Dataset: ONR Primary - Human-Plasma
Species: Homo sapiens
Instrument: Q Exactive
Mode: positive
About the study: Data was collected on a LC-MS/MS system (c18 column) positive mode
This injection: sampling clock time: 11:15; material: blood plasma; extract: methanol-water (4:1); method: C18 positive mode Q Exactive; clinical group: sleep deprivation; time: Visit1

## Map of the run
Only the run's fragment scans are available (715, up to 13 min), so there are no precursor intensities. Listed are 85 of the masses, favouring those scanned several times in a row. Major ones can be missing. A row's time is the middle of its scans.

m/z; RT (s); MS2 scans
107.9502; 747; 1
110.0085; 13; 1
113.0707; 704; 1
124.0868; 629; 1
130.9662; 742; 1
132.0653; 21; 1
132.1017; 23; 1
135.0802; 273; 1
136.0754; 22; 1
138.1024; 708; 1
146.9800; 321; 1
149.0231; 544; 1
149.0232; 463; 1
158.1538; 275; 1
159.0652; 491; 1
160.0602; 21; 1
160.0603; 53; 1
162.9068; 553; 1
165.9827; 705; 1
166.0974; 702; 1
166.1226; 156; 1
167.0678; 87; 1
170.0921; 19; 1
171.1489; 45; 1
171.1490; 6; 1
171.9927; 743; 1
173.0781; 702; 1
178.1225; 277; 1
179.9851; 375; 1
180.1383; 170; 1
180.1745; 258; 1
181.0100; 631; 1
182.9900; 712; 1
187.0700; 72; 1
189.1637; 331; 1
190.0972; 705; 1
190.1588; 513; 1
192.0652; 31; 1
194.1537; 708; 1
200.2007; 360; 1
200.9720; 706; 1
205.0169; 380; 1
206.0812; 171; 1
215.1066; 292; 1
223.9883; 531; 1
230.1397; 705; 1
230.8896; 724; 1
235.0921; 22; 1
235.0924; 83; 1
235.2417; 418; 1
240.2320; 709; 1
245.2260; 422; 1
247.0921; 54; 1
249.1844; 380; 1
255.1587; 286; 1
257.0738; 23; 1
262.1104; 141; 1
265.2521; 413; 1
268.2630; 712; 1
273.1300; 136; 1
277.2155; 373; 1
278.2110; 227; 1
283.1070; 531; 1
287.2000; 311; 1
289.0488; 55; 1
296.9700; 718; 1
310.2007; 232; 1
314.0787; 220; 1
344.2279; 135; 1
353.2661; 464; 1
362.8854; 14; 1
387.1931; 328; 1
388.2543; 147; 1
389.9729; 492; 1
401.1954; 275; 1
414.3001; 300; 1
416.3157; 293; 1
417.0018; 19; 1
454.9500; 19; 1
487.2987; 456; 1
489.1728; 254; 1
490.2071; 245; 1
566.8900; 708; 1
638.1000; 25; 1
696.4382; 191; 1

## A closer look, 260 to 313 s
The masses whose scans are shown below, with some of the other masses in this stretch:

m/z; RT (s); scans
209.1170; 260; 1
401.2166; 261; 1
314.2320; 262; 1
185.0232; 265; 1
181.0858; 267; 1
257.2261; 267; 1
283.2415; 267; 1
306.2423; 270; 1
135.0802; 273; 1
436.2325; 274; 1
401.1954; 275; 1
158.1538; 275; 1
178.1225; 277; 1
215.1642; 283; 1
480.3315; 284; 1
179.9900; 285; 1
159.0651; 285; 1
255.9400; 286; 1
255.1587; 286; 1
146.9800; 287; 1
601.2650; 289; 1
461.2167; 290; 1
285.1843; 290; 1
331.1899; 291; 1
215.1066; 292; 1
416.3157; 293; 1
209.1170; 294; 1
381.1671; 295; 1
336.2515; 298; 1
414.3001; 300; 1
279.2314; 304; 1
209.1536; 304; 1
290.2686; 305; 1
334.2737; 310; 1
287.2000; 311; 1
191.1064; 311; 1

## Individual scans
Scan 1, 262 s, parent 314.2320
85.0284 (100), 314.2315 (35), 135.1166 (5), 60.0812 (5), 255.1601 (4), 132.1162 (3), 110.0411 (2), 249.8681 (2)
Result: [M+H]+ of CAR 10:1, C17H31NO4 (rule-based lipid annotation). Double-bond position and branching are not determined.
Assigned peaks: 60.0812 C3H10N+; 85.0284 C4H5O2+; 135.1166 C10H15+; 314.2315 C17H32NO4+ precursor

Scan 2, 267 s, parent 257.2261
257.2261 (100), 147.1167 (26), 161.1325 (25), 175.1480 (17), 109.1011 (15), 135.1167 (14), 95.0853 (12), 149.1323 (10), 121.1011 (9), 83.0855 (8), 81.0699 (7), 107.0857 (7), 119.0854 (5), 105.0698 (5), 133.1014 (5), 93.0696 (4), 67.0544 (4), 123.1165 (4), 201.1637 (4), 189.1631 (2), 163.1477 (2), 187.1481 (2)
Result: The ion is C19H29+. Estimated probability 1.00. Class: Steroids and steroid derivatives.
Assigned peaks: 67.0544 C5H7+; 81.0699 C6H9+; 83.0855 C6H11+; 93.0696 C7H9+; 95.0853 C7H11+; 105.0698 C8H9+; 107.0857 C8H11+; 109.1011 C8H13+; 119.0854 C9H11+; 121.1011 C9H13+; 123.1165 C9H15+; 133.1014 C10H13+; 135.1167 C10H15+; 147.1167 C11H15+; 149.1323 C11H17+; 161.1325 C12H17+ (C7H12 lost); 163.1477 C12H19+ (C7H10 lost); 175.1480 C13H19+ (C6H10 lost); 187.1481 C14H19+ (C5H10 lost); 189.1631 C14H21+ (C5H8 lost); 201.1637 C15H21+ (C4H8 lost); 257.2261 C19H29+ precursor
Structure candidates, most likely first: Androstane-3,17-diol, CC12CCC3C(CCC4CC(O)CCC43C)C1CCC2O as [M+H-2H2O]+: 17%; CC12CCCC1C1CC=C3CC(O)CCC3(C)C1CC2 as [M+H-H2O]+: 9%; CC12CCCC=C1CCC1C2CCC2(C)C(O)CCC12 as [M+H-H2O]+: 9%; none of these: 65%

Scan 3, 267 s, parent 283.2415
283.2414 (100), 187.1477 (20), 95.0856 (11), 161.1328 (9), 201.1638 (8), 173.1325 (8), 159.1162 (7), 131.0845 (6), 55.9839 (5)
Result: The ion is C21H31+. Estimated probability 1.00.
Assigned peaks: 95.0856 C7H11+; 131.0845 C10H11+; 159.1162 C12H15+; 161.1328 C12H17+; 173.1325 C13H17+; 187.1477 C14H19+ (C7H12 lost); 201.1638 C15H21+ (C6H10 lost); 283.2414 C21H31+ precursor

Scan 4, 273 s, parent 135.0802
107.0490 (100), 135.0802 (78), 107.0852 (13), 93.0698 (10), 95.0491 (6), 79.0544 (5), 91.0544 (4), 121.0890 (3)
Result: The ion is C9H11O+. Estimated probability 1.00. Class: Phenol ethers.
Assigned peaks: 79.0544 C6H7+ (C3H4O lost); 93.0698 C7H9+ (C2H2O lost); 95.0491 C6H7O+ (C3H4 lost); 107.0490 C7H7O+ (C2H4 lost); 107.0852 C8H11+ (CO lost); 135.0802 C9H11O+ precursor

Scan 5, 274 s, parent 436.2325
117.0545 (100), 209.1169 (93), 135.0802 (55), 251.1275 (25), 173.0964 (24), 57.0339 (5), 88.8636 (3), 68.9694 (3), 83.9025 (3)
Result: Likely formula C23H30O7 ([M+NH4]+, ion C23H34NO7+). Estimated probability 1.00. Class: Benzene and substituted derivatives.
Assigned peaks: 57.0339 C3H5O+; 117.0545 C5H9O3+; 135.0802 C9H11O+; 173.0964 C12H13O+; 209.1169 C12H17O3+; 251.1275 C14H19O4+
Structure candidates for C23H30O7 [M+NH4]+, most likely first: CC(=O)OCC(O)COc1ccc(C(C)(C)c2ccc(OCC(O)CO)cc2)cc1 (in silico): 20%; CC(=O)OC(CO)COc1ccc(C(C)(C)c2ccc(OCC(O)CO)cc2)cc1 (in silico): 4%; none of these: 76%

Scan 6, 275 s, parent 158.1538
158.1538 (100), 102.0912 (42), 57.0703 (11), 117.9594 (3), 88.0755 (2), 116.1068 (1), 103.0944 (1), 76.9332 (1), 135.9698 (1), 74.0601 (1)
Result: Likely formula C9H19NO ([M+H]+, ion C9H20NO+). Estimated probability 0.99.
Assigned peaks: 57.0703 C4H9+; 88.0755 C4H10NO+ (C5H10 lost); 102.0912 C5H12NO+ (C4H8 lost); 158.1538 C9H20NO+ precursor

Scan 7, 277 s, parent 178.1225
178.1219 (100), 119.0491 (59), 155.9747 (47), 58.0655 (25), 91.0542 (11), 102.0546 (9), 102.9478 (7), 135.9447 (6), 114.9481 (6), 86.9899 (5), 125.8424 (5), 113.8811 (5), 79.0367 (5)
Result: The ion is C11H16NO+. Estimated probability 1.00.
Assigned peaks: 58.0655 C3H8N+; 91.0542 C7H7+ (C4H9NO lost); 119.0491 C8H7O+ (C3H9N lost); 178.1219 C11H16NO+ precursor
Structure candidates for C11H16NO [M]+, most likely first: trimethyl(phenacyl)azanium, C[N+](C)(C)CC(=O)c1ccccc1: 23%; (3-formylphenyl)methyl-trimethylazanium, C[N+](C)(C)Cc1cccc(C=O)c1: 18%; (2-formylphenyl)methyl-trimethylazanium, C[N+](C)(C)Cc1ccccc1C=O: 17%; (4-formylphenyl)methyl-trimethylazanium, C[N+](C)(C)Cc1ccc(C=O)cc1: 4%; none of these: 38%

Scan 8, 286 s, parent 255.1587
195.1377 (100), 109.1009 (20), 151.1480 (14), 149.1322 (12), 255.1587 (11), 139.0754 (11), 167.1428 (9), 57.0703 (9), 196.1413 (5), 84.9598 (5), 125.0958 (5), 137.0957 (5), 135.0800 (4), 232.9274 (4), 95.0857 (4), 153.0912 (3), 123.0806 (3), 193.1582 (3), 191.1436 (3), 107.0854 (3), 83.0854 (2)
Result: Likely formula C14H22O4 ([M+H]+, ion C14H23O4+). Estimated probability 0.90.
Assigned peaks: 57.0703 C4H9+; 109.1009 C8H13+; 125.0958 C8H13O+; 135.0800 C9H11O+; 137.0957 C9H13O+; 139.0754 C8H11O2+; 149.1322 C11H17+; 151.1480 C11H19+; 167.1428 C11H19O+ (C3H4O3 lost); 195.1377 C12H19O2+ (C2H4O2 lost); 255.1587 C14H23O4+ precursor

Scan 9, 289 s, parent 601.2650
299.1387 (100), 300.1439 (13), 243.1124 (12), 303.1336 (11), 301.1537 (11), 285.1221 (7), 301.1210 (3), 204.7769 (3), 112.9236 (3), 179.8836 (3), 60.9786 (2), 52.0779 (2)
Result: The ion is C33H37N4O7+. Estimated probability 0.95. Class: Tetrapyrroles and derivatives.
Assigned peaks: 243.1124 C14H15N2O2+; 285.1221 C16H17N2O3+; 299.1387 C17H19N2O3+; 301.1537 C17H21N2O3+; 303.1336 C16H19N2O4+

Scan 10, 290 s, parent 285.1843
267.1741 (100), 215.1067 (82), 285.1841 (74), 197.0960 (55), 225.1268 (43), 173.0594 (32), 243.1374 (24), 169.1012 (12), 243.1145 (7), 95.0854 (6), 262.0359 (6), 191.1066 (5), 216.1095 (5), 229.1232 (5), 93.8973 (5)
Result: The ion is C19H25O2+. Possibly formed in the source. Estimated probability 0.99.
Assigned peaks: 95.0854 C7H11+; 169.1012 C13H13+; 173.0594 C11H9O2+; 191.1066 C12H15O2+ (C7H10 lost); 197.0960 C14H13O+ (C5H12O lost); 215.1067 C14H15O2+ (C5H10 lost); 225.1268 C16H17O+ (C3H8O lost); 243.1374 C16H19O2+ (C3H6 lost); 267.1741 C19H23O+ (H2O lost); 285.1841 C19H25O2+ precursor

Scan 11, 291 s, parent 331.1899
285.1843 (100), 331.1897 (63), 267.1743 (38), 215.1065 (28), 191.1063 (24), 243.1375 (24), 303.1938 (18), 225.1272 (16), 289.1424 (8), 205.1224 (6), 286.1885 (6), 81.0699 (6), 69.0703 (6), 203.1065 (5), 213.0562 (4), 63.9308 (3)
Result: Tentative: carnosol (C20H26O4, [M+H]+), CC(C)c1cc2c(c(O)c1O)C13CCCC(C)(C)C1CC2OC3=O, or a close isomer. (Prenol lipids).
Assigned peaks: 191.1063 C12H15O2+; 203.1065 C13H15O2+; 205.1224 C13H17O2+; 215.1065 C14H15O2+; 225.1272 C16H17O+; 243.1375 C16H19O2+ (C4H8O2 lost); 267.1743 C19H23O+ (CH2O2 + H2O lost); 285.1843 C19H25O2+ (CH2O2 lost); 289.1424 C17H21O4+ (C3H6 lost); 331.1897 C20H27O4+ precursor

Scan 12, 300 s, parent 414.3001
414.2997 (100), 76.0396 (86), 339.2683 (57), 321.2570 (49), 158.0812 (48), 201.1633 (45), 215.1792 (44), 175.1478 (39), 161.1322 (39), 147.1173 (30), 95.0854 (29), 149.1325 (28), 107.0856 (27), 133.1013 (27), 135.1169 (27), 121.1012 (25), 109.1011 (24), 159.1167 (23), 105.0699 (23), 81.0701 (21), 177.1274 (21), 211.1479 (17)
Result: Putatively Glycoursodeoxycholic acid (C26H43NO5, [M+H-2H2O]+): C1(C(C)CCC(=O)NCC(=O)O)CCC2C3C(O)CC4CC(O)CCC4(C)C3CCC12C. Compound class: Lipids and lipid-like molecules / Steroids and steroid derivatives.
Assigned peaks: 76.0396 C2H6NO2+; 81.0701 C6H9+; 95.0854 C7H11+; 105.0699 C8H9+; 107.0856 C8H11+; 109.1011 C8H13+; 121.1012 C9H13+; 133.1013 C10H13+; 135.1169 C10H15+; 147.1173 C11H15+; 149.1325 C11H17+; 158.0812 C7H12NO3+ from *C(C)CCC(=O)NCC(=O)O; 159.1167 C12H15+; 161.1322 C12H17+; 175.1478 C13H19+; 177.1274 C12H17O+; 201.1633 C15H21+; 211.1479 C16H19+; 215.1792 C16H23+; 321.2570 C24H33+ (C2H7NO3 lost); 339.2683 C24H35O+ (C2H5NO2 lost); 414.2997 C26H40NO3+ precursor

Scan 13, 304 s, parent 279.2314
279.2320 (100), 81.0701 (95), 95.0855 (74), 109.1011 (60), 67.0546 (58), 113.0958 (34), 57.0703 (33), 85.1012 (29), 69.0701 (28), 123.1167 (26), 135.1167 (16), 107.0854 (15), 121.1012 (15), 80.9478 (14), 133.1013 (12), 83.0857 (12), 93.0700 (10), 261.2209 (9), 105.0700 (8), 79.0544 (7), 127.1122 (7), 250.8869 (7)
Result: The ion is C18H31O2+. Estimated probability 1.00. Class: Fatty Acyls.
Assigned peaks: 57.0703 C4H9+; 67.0546 C5H7+; 69.0701 C5H9+; 79.0544 C6H7+; 81.0701 C6H9+; 83.0857 C6H11+; 85.1012 C6H13+; 93.0700 C7H9+; 95.0855 C7H11+; 105.0700 C8H9+; 107.0854 C8H11+; 109.1011 C8H13+; 113.0958 C7H13O+; 121.1012 C9H13+; 123.1167 C9H15+; 127.1122 C8H15O+; 133.1013 C10H13+; 135.1167 C10H15+; 261.2209 C18H29O+ (H2O lost); 279.2320 C18H31O2+ precursor

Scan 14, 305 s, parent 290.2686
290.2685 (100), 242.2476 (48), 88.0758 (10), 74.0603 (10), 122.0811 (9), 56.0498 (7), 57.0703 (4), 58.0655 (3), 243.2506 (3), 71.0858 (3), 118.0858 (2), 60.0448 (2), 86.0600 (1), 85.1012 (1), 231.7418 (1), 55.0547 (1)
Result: Likely formula C16H35NO3 ([M+H]+, ion C16H36NO3+). Estimated probability 0.90. Class: Organonitrogen compounds.
Assigned peaks: 56.0498 C3H6N+; 57.0703 C4H9+; 58.0655 C3H8N+; 71.0858 C5H11+; 74.0603 C3H8NO+; 88.0758 C4H10NO+; 118.0858 C5H12NO2+; 122.0811 C4H12NO3+; 242.2476 C15H32NO+ (CH4O2 lost); 290.2685 C16H36NO3+ precursor
Structure candidates for C16H35NO3 [M+H]+, most likely first: N,N-bis(2-hydroxyethyl)dodecan-1-amine oxide, CCCCCCCCCCCC[N+]([O-])(CCO)CCO: 49%; none of these: 51%

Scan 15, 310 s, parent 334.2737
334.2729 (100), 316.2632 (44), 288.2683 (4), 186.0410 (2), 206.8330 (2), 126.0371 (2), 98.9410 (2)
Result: The ion is C21H36NO2+. Estimated probability 0.98.
Assigned peaks: 288.2683 C20H34N+ (CH2O2 lost); 316.2632 C21H34NO+ (H2O lost); 334.2729 C21H36NO2+ precursor
Structure candidates for C21H35NO2 [M+H]+, most likely first: CC(O)C1CCC2C3CCC4N(C)C(=O)CCC4(C)C3CCC12C: 8%; Preubetain H, CC(O)CCCCCCCC1CC(O)C(Cc2ccccc2)N1C: 5%; Preubetain I, CCC(O)CCCCCCC1CC(O)C(Cc2ccccc2)N1C: 4%; none of these: 83%

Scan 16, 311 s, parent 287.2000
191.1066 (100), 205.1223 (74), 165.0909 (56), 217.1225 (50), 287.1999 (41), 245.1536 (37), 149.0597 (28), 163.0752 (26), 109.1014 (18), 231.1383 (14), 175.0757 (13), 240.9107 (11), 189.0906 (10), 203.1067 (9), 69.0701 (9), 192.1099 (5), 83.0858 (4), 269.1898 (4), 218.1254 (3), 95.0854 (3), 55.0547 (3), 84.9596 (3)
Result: The ion is C19H27O2+. Estimated probability 0.99. Class: Prenol lipids.
Assigned peaks: 69.0701 C5H9+; 83.0858 C6H11+; 109.1014 C8H13+; 149.0597 C9H9O2+; 163.0752 C10H11O2+; 165.0909 C10H13O2+; 175.0757 C11H11O2+; 189.0906 C12H13O2+ (C7H14 lost); 191.1066 C12H15O2+ (C7H12 lost); 203.1067 C13H15O2+ (C6H12 lost); 205.1223 C13H17O2+ (C6H10 lost); 217.1225 C14H17O2+ (C5H10 lost); 231.1383 C15H19O2+ (C4H8 lost); 245.1536 C16H21O2+ (C3H6 lost); 287.1999 C19H27O2+ precursor

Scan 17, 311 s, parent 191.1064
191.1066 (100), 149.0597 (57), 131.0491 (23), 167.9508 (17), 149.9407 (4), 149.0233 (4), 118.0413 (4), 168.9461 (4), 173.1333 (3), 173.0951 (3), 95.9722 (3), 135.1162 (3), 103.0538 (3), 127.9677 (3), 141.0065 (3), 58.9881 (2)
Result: The ion is C12H15O2+. Estimated probability 1.00.
Assigned peaks: 103.0538 C8H7+ (C4H8O2 lost); 131.0491 C9H7O+ (C3H8O lost); 135.1162 C10H15+ (C2O2 lost); 149.0597 C9H9O2+ (C3H6 lost); 173.0951 C12H13O+ (H2O lost); 191.1066 C12H15O2+ precursor
Structure candidates for C12H14O2 [M+H]+, most likely first: Propyl cinnamate, CCCOC(=O)C=Cc1ccccc1: 45%; Isopropyl cinnamate, CC(C)OC(=O)C=Cc1ccccc1: 20%; none of these: 35%

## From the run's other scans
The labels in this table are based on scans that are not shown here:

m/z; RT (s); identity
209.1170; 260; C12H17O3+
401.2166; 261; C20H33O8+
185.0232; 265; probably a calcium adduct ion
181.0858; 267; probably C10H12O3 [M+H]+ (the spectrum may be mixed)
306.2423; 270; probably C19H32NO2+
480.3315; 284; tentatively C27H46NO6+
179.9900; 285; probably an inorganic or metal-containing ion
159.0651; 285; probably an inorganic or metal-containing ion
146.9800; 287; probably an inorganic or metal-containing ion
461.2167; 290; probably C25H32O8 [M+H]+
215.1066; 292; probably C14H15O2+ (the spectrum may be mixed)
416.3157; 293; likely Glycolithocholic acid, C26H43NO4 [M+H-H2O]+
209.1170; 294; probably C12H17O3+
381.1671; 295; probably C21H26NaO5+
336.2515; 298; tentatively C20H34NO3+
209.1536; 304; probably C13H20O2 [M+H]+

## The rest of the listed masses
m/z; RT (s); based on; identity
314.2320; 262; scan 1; CAR 10:1, C17H31NO4 [M+H]+
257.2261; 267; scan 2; C19H29+
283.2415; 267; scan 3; C21H31+
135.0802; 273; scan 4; C9H11O+
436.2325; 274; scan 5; probably C23H30O7 [M+NH4]+
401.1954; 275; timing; probably [M+H-H2O]+ of the molecule that gives 436.2325 (C23H30O7)
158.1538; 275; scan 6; probably C9H19NO [M+H]+
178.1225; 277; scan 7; C11H16NO+
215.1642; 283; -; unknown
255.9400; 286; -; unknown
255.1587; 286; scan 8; probably C14H22O4 [M+H]+
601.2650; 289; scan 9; C33H37N4O7+
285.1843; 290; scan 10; C19H25O2+
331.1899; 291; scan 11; tentatively carnosol or an isomer, C20H26O4 [M+H]+
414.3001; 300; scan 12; putatively Glycoursodeoxycholic acid, C26H43NO5 [M+H-2H2O]+
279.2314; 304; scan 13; C18H31O2+
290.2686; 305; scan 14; probably C16H35NO3 [M+H]+
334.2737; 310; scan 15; C21H36NO2+
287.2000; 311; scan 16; C19H27O2+
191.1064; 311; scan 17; C12H15O2+

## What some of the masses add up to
- At 274 s, 2 masses probably come from one molecule, C23H30O7: 436.2325 [M+NH4]+ and 401.1954 [M+H-H2O]+.